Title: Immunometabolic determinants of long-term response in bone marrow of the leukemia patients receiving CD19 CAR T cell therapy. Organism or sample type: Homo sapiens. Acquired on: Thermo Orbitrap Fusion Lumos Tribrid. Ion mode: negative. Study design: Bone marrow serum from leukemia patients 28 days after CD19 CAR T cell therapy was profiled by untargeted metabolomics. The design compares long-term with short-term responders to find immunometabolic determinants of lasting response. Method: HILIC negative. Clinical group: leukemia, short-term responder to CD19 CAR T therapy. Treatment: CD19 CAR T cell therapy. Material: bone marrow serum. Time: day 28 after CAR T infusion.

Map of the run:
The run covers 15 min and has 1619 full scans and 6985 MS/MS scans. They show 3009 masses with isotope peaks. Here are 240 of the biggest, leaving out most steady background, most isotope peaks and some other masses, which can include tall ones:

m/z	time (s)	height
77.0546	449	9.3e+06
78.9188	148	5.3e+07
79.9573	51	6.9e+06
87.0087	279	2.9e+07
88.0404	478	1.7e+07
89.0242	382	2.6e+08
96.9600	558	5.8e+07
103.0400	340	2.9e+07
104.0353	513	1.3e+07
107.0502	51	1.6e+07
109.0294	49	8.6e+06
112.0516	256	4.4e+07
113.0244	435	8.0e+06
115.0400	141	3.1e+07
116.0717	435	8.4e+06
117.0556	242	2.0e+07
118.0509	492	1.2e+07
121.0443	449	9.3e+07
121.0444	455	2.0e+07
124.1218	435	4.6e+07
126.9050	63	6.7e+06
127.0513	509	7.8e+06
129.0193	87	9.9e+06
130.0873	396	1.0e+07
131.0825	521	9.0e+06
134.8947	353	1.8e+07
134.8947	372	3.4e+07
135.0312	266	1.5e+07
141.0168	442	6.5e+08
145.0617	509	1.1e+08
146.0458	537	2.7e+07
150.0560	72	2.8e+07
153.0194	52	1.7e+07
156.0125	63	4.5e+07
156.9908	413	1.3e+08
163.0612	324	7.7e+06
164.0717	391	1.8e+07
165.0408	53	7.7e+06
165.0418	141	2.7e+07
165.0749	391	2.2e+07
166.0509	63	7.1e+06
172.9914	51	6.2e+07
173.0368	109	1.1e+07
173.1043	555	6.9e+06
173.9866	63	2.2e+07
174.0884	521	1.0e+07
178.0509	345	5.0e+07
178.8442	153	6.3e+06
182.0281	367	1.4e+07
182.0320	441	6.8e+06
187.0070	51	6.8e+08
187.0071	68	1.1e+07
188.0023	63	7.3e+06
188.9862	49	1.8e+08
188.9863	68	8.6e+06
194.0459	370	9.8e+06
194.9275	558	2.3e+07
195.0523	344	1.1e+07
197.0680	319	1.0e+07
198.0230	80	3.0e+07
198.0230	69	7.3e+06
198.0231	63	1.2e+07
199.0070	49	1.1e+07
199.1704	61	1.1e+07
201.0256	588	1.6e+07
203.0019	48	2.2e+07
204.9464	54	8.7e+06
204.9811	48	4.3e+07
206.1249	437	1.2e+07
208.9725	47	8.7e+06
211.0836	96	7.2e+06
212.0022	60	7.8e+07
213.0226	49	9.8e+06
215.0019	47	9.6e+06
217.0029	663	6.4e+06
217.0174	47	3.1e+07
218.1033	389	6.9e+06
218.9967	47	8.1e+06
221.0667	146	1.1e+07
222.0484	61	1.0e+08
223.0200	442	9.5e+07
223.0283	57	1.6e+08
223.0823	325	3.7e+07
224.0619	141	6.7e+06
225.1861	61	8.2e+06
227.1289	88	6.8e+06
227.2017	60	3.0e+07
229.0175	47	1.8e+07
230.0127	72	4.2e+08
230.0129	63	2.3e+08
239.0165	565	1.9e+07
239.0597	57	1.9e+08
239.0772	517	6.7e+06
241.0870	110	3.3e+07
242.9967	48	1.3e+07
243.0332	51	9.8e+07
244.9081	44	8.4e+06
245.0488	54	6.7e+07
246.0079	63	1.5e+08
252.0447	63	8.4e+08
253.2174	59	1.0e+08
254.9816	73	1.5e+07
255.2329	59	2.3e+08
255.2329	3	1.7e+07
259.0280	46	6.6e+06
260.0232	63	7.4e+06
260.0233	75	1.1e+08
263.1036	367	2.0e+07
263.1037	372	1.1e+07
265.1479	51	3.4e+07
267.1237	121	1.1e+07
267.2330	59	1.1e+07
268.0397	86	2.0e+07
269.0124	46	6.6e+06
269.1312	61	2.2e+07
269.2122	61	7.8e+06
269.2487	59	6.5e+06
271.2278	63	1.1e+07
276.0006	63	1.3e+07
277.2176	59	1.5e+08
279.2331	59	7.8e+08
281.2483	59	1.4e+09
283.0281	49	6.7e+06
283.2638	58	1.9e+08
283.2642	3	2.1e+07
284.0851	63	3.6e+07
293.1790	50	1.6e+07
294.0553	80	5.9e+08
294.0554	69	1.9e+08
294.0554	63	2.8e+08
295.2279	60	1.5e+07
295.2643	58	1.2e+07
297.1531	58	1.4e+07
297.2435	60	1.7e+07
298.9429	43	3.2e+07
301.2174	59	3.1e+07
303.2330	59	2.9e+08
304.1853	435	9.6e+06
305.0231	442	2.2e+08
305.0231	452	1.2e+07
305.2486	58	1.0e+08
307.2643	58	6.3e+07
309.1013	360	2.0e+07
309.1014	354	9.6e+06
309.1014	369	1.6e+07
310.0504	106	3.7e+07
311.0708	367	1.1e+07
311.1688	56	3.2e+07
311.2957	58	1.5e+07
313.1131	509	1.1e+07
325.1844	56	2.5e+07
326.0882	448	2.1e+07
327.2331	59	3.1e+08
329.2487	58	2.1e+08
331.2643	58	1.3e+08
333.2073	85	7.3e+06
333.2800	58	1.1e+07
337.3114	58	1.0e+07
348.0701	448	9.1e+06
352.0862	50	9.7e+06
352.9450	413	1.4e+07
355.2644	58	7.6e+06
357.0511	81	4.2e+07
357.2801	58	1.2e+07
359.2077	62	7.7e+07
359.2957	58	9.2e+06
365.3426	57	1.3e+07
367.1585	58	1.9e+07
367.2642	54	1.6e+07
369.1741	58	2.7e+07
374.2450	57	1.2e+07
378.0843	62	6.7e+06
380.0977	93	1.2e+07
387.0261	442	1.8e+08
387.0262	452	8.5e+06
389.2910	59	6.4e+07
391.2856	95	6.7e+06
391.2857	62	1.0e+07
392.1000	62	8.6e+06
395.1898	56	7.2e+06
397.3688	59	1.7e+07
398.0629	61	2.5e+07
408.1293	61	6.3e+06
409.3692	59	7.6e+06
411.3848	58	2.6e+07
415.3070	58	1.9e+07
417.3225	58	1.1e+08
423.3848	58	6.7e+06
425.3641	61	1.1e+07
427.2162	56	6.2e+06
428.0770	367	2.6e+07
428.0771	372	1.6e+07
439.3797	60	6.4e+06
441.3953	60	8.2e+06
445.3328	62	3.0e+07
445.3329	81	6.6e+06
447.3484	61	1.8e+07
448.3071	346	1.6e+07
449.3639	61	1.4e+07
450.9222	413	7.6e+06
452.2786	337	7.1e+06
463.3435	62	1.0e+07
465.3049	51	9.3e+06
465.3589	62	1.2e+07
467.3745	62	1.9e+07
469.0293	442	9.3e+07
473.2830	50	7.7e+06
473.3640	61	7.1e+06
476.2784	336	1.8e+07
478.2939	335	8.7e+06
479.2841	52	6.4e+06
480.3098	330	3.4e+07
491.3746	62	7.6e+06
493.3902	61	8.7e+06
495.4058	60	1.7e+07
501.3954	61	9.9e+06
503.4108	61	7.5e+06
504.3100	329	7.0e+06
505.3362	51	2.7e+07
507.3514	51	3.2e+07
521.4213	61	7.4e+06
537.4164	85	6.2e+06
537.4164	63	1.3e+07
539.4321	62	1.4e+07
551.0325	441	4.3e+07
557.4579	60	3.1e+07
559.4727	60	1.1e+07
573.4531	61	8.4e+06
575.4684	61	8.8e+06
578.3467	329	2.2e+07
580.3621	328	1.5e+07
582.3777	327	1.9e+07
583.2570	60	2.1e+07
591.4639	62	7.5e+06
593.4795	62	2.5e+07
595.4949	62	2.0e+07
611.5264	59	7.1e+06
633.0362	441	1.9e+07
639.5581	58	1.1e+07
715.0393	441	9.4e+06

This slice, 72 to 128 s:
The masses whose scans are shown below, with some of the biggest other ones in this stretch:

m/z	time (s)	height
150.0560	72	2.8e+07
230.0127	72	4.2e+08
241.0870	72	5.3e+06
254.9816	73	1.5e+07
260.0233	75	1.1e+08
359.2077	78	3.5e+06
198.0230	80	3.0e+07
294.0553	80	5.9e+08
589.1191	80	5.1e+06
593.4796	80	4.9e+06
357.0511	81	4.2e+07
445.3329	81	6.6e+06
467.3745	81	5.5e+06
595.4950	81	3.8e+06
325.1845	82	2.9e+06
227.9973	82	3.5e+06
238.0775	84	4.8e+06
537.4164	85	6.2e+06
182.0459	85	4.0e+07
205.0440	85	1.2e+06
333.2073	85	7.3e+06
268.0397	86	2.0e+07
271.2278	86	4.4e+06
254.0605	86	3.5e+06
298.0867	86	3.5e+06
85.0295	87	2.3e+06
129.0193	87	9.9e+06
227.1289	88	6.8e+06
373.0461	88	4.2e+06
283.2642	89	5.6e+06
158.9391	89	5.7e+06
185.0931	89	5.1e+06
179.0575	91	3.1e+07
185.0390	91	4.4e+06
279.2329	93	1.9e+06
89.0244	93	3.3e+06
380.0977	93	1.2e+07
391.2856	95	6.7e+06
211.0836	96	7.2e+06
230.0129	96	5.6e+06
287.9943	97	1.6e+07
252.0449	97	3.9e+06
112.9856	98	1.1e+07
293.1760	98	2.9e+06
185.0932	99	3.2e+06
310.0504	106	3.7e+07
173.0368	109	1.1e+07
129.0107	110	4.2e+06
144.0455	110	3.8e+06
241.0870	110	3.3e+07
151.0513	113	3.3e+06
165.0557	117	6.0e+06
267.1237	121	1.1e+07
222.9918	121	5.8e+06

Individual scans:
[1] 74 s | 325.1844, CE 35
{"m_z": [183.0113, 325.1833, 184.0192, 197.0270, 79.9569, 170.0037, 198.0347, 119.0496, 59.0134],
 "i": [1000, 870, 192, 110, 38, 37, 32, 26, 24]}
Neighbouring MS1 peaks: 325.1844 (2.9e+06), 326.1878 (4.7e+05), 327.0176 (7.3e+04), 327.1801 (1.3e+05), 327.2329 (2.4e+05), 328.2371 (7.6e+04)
Tentatively 4-dodecan-6-ylbenzenesulfonic acid, CCCCCCC(CCCCC)c1ccc(S(=O)(=O)O)cc1 or a related isomer (C18H30O3S, [M-H]-). Likely class: Benzene and substituted derivatives.
Peak formulas, by exact mass:
  183.0113: C8H7O3S- (C10H22 lost)
  184.0192: C8H8O3S-•
  197.0270: C9H9O3S- (C9H20 lost)
  325.1833: C18H29O3S- (precursor)

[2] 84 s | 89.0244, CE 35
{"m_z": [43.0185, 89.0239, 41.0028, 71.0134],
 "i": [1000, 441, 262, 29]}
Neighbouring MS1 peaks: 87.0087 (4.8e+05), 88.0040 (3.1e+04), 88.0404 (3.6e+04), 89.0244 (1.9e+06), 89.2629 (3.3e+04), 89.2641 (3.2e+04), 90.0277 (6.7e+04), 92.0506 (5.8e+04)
The ion is C3H5O3-.
Peak formulas, by exact mass:
  41.0028: C2HO- (CH4O2 lost)
  43.0185: C2H3O- (CH2O2 lost)
  89.0239: C3H5O3- (precursor)

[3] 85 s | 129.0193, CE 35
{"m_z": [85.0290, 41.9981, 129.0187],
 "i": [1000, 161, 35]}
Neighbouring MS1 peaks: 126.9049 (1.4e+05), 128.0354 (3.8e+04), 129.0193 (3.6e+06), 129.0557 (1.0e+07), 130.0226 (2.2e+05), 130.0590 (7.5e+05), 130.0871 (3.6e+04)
C5H5O4-; most likely C5H6O4 as [M-H]-. No structure assigned.
Ranked candidates for C5H6O4 [M-H]-:
  Itaconic acid, C=C(CC(=O)O)C(=O)O 38%
  O=C1CCC(C(=O)O)O1 7%
  3-hydroxy-4-oxopent-2-enoic acid, CC(=O)C(O)=CC(=O)O 7%
  something else 48%
Peak formulas, by exact mass:
  85.0290: C4H5O2- (CO2 lost)
  129.0187: C5H5O4- (precursor)

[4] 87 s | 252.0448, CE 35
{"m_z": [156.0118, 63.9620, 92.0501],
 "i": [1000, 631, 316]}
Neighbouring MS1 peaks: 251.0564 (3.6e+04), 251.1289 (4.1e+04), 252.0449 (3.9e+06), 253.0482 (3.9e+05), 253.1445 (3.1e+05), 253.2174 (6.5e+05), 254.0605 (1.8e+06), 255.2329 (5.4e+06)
C10H10N3O3S-; most likely C10H11N3O3S as [M-H]-. No structure assigned. Likely class: Benzene and substituted derivatives.
Peak formulas, by exact mass:
  92.0501: C6H6N- (C4H4N2O3S lost)
  156.0118: C6H6NO2S- (C4H4N2O lost)

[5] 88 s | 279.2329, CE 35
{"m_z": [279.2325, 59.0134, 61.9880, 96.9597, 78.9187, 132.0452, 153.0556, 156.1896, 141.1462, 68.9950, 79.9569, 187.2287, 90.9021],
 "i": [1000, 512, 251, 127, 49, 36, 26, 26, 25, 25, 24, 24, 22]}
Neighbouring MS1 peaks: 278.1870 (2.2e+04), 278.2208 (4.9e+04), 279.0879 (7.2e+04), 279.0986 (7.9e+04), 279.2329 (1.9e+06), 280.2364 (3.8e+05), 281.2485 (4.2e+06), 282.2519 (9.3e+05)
The ion is C18H31O2-.
Peak formulas, by exact mass:
  59.0134: C2H3O2-
  279.2325: C18H31O2- (precursor)

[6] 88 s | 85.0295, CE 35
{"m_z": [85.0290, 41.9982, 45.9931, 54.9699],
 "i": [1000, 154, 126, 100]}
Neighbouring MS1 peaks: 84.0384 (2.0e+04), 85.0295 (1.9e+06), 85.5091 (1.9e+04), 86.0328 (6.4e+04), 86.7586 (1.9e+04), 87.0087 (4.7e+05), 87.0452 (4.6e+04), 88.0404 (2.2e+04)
Ion formula probably C4H5O2-.

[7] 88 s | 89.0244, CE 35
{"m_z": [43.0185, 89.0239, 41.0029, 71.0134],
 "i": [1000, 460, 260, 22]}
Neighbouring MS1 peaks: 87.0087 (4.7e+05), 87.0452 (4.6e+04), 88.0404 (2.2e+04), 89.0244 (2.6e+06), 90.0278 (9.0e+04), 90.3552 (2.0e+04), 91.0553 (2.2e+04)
The ion is C3H5O3-.
Peak formulas, by exact mass:
  41.0029: C2HO- (CH4O2 lost)
  43.0185: C2H3O- (CH2O2 lost)
  89.0239: C3H5O3- (precursor)

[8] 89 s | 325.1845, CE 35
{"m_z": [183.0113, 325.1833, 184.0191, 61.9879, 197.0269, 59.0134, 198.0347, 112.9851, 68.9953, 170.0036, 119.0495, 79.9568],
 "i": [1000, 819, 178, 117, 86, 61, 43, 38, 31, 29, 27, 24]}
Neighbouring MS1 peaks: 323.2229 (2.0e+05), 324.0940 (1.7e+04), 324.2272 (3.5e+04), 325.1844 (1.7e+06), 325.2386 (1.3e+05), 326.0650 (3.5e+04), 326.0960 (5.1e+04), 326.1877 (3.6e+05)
The ion is C18H29O3S-. Likely class: Benzene and substituted derivatives.
Peak formulas, by exact mass:
  59.0134: C2H3O2-
  183.0113: C8H7O3S- (C10H22 lost)
  184.0191: C8H8O3S-•
  197.0269: C9H9O3S- (C9H20 lost)
  325.1833: C18H29O3S- (precursor)

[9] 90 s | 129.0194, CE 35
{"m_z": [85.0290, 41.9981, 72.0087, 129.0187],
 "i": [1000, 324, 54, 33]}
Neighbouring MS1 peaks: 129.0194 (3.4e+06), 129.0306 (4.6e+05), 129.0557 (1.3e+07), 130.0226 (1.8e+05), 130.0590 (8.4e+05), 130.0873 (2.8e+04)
C5H5O4-; most likely C5H6O4 as [M-H]-. No structure assigned.
Peak formulas, by exact mass:
  85.0290: C4H5O2- (CO2 lost)
  129.0187: C5H5O4- (precursor)

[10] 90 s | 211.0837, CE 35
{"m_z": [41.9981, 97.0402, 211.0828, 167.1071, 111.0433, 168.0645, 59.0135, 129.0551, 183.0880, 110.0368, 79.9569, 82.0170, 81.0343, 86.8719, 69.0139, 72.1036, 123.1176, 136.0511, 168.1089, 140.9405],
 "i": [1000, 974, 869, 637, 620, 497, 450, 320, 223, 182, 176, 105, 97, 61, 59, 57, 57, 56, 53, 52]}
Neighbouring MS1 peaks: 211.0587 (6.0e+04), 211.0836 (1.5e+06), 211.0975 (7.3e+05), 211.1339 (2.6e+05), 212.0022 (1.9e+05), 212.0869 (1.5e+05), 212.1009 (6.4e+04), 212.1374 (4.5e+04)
C8H11N4O3-; most likely C8H12N4O3 as [M-H]-. No structure assigned.
Ranked candidates for C8H12N4O3 [M-H]-:
  CN(C=O)c1c(N)n(C)c(=O)n(C)c1=O 23%
  something else 77%
Peak formulas, by exact mass:
  41.9981: CNO- (C7H11N3O2 lost)
  59.0135: C2H3O2- (C6H8N4O lost)
  81.0343: C5H5O- (C3H6N4O2 lost)
  82.0170: C3H2N2O-•
  97.0402: C4H5N2O- (C4H6N2O2 lost)
  110.0368: C6H6O2-•
  111.0433: C4H5N3O-•
  129.0551: C6H9O3- (C2H2N4 lost)
  136.0511: C6H6N3O- (C2H5NO2 lost)
  168.0645: C6H8N4O2-•
  183.0880: C7H11N4O2- (CO lost)
  211.0828: C8H11N4O3- (precursor)

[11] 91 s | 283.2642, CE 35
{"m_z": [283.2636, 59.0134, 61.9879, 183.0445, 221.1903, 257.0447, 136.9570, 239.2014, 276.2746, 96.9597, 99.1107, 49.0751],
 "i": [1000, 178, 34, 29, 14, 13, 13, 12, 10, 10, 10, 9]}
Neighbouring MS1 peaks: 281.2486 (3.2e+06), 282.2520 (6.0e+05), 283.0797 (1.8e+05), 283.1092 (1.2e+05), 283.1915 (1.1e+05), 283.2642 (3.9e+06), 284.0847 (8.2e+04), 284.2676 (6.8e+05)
The ion is C18H35O2-.
Peak formulas, by exact mass:
  59.0134: C2H3O2-
  221.1903: C15H25O-
  239.2014: C15H27O2- (C3H8 lost)
  283.2636: C18H35O2- (precursor)

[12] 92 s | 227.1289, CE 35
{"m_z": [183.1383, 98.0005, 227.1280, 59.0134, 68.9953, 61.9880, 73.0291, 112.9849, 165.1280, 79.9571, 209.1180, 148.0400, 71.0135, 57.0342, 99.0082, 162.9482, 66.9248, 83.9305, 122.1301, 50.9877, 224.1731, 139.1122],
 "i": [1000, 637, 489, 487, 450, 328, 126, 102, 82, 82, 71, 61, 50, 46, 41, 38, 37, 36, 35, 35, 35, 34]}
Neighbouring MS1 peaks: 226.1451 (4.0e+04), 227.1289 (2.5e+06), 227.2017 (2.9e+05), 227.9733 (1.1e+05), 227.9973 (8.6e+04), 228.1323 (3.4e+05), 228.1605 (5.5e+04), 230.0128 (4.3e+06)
The ion is C12H19O4-.
Peak formulas, by exact mass:
  57.0342: C3H5O- (C9H14O3 lost)
  59.0134: C2H3O2- (C10H16O2 lost)
  71.0135: C3H3O2- (C9H16O2 lost)
  73.0291: C3H5O2- (C9H14O2 lost)
  98.0005: C4H2O3-•
  99.0082: C4H3O3- (C8H16O lost)
  165.1280: C11H17O- (CH2O3 lost)
  183.1383: C11H19O2- (CO2 lost)
  209.1180: C12H17O3- (H2O lost)
  227.1280: C12H19O4- (precursor)

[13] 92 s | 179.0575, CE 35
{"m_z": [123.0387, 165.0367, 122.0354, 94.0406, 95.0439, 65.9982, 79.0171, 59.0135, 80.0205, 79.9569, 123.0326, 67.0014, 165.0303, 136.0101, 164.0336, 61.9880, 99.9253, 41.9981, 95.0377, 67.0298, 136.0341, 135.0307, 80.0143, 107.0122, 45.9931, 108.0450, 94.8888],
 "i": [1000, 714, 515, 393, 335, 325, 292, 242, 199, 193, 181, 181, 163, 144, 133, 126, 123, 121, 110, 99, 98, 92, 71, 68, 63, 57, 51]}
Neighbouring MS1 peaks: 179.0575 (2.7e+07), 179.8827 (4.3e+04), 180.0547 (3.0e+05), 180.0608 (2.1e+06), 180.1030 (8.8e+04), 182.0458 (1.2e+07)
The ion is C7H7N4O2-. Much of the strong signal is not assigned to this ion.

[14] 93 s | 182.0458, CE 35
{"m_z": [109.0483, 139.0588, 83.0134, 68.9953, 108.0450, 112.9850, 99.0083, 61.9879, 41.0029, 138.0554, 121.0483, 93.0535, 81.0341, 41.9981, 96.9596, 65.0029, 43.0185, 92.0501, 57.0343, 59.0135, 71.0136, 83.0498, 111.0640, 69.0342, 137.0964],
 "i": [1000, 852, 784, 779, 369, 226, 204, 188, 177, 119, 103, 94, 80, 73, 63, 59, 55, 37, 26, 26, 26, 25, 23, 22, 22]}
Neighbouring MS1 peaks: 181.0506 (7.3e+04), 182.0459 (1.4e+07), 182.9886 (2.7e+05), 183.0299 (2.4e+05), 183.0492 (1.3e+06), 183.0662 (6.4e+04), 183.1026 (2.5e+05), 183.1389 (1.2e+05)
Ion formula probably C8H8NO4-. Much of the strong signal is not assigned to this ion.

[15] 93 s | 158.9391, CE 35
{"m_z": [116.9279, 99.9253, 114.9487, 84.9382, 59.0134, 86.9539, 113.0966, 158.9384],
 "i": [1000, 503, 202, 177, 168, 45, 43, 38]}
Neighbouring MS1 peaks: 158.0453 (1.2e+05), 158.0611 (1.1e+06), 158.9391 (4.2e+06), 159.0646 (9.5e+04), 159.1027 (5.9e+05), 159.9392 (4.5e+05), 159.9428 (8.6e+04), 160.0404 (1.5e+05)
Likely inorganic or metal-containing ion.

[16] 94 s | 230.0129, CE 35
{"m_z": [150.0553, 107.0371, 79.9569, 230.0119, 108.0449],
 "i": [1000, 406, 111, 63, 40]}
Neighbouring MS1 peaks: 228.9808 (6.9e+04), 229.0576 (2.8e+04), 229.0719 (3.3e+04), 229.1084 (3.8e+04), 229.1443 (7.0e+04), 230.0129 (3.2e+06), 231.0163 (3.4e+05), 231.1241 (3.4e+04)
[M-H]- of C8H9NO5S; probably Paracetamol sulfate, CC(=O)Nc1ccc(OS(=O)(=O)O)cc1 or a near isomer.
Ranked candidates for C8H9NO5S [M-H]-:
  Paracetamol sulfate, CC(=O)Nc1ccc(OS(=O)(=O)O)cc1 47%
  something else 53%
Peak formulas, by exact mass:
  107.0371: C6H5NO-•
  108.0449: C6H6NO- (C2H2O4S lost)
  150.0553: C8H8NO2- (SO3 lost)
  230.0119: C8H8NO5S- (precursor)

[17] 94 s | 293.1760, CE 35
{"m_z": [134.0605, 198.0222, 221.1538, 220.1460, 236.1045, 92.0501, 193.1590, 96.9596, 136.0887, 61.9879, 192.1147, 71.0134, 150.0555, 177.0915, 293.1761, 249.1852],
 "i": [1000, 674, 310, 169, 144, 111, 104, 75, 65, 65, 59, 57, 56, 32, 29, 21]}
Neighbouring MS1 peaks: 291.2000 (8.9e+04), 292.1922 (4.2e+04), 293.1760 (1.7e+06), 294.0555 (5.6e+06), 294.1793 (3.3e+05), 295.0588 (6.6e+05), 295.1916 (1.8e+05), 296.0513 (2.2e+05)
C17H25O4-; most likely C17H26O4 as [M-H]-. No structure assigned. Much of the strong signal is not assigned to this ion.

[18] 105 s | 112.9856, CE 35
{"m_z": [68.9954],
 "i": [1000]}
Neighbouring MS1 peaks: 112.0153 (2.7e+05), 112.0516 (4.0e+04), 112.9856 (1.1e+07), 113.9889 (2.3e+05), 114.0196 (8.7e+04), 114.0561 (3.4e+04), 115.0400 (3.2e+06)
[M-H]- of C2HF3O2, probably Trifluoroacetic acid, O=C(O)C(F)(F)F. Likely class: Carboxylic acids and derivatives.
Ranked candidates for C2HF3O2 [M-H]-:
  Trifluoroacetic acid, O=C(O)C(F)(F)F 76%
  something else 24%
Peak formulas, by exact mass:
  68.9954: CF3- (CO2 lost)

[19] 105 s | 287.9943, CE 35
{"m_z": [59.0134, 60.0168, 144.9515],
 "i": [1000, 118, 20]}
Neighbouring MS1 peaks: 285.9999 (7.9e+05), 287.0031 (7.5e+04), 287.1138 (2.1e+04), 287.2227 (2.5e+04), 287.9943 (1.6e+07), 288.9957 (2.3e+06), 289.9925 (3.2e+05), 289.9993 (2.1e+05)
Small ions: 59.0134 C2H3O2-. Tentative formulas, best first: C8H8N3O5P2- 0.24.

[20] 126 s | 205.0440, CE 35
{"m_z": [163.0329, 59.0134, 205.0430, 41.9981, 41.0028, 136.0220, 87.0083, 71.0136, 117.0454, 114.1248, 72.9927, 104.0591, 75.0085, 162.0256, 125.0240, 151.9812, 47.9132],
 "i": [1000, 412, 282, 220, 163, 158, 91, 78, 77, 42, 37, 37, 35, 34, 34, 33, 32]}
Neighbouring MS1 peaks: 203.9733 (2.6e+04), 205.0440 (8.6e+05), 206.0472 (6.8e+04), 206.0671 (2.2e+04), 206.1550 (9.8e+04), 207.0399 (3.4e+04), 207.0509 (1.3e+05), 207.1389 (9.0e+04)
Ion formula probably C10H9N2OS-.
Peak formulas, by exact mass:
  41.0028: C2HO- (C8H8N2S lost)
  41.9981: CNO- (C9H9NS lost)
  117.0454: C7H5N2- (C3H4OS lost)
  136.0220: C7H6NS- (C3H3NO lost)
  163.0329: C8H7N2S- (C2H2O lost)
  205.0430: C10H9N2OS- (precursor)

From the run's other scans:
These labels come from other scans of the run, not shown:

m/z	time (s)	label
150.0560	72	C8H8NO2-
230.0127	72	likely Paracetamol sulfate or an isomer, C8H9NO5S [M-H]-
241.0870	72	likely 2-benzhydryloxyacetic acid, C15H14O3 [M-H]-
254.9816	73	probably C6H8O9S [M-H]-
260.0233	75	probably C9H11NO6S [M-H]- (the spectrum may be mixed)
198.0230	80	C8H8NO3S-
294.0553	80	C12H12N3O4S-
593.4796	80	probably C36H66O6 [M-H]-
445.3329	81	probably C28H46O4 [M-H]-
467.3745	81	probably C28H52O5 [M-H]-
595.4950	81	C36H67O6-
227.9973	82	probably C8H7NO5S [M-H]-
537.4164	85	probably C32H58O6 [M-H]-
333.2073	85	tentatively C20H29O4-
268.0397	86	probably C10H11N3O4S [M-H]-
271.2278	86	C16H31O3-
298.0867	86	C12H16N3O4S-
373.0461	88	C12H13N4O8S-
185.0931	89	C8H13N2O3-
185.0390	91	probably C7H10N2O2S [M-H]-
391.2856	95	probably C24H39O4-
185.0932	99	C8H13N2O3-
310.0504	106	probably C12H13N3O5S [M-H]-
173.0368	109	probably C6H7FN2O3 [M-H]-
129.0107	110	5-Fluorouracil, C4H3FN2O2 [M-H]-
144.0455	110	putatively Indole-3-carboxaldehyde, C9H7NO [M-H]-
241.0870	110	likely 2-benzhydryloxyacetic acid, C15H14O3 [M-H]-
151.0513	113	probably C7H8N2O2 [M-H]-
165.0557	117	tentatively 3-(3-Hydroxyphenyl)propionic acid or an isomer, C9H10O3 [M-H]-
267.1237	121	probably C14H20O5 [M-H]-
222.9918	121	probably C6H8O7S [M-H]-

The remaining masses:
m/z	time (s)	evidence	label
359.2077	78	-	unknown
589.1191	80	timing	probably [2M-H]- of the molecule that gives 294.0553 (C12H13N3O4S)
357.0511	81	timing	probably [M+NO3]- of the molecule that gives 294.0553 (C12H13N3O4S)
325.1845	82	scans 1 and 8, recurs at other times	tentatively 4-dodecan-6-ylbenzenesulfonic acid or an isomer, C18H30O3S [M-H]-, usually a lab contaminant (perhaps background, or a peak's tail)
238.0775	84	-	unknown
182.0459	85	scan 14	tentatively C8H8NO4- (the spectrum may be mixed)
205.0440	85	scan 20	tentatively C10H9N2OS-
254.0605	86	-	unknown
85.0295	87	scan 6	tentatively C4H5O2-
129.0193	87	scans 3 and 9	probably C5H6O4 [M-H]-
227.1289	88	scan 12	C12H19O4-
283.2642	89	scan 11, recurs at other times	C18H35O2- (perhaps background, or a peak's tail)
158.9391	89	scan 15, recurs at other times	probably an inorganic or metal-containing ion (perhaps background, or a peak's tail)
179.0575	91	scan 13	probably C7H7N4O2- (the spectrum may be mixed)
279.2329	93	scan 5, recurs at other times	C18H31O2- (perhaps background, or a peak's tail)
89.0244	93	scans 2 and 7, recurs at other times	C3H5O3- (perhaps background, or a peak's tail)
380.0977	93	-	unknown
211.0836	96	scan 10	probably C8H12N4O3 [M-H]-
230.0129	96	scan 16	likely Paracetamol sulfate or an isomer, C8H9NO5S [M-H]-
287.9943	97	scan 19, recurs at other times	unknown (perhaps background, or a peak's tail)
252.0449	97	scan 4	probably C10H11N3O3S [M-H]-
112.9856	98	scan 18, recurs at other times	likely Trifluoroacetic acid, C2HF3O2 [M-H]-, usually a lab contaminant (perhaps background, or a peak's tail)
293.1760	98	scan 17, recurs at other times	probably C17H26O4 [M-H]- (the spectrum may be mixed) (perhaps background, or a peak's tail)

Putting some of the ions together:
- At 80 s, 3 masses probably come from one molecule, C12H13N3O4S: 294.0553 [M-H]-, 357.0511 [M+NO3]- and 589.1191 [2M-H]-.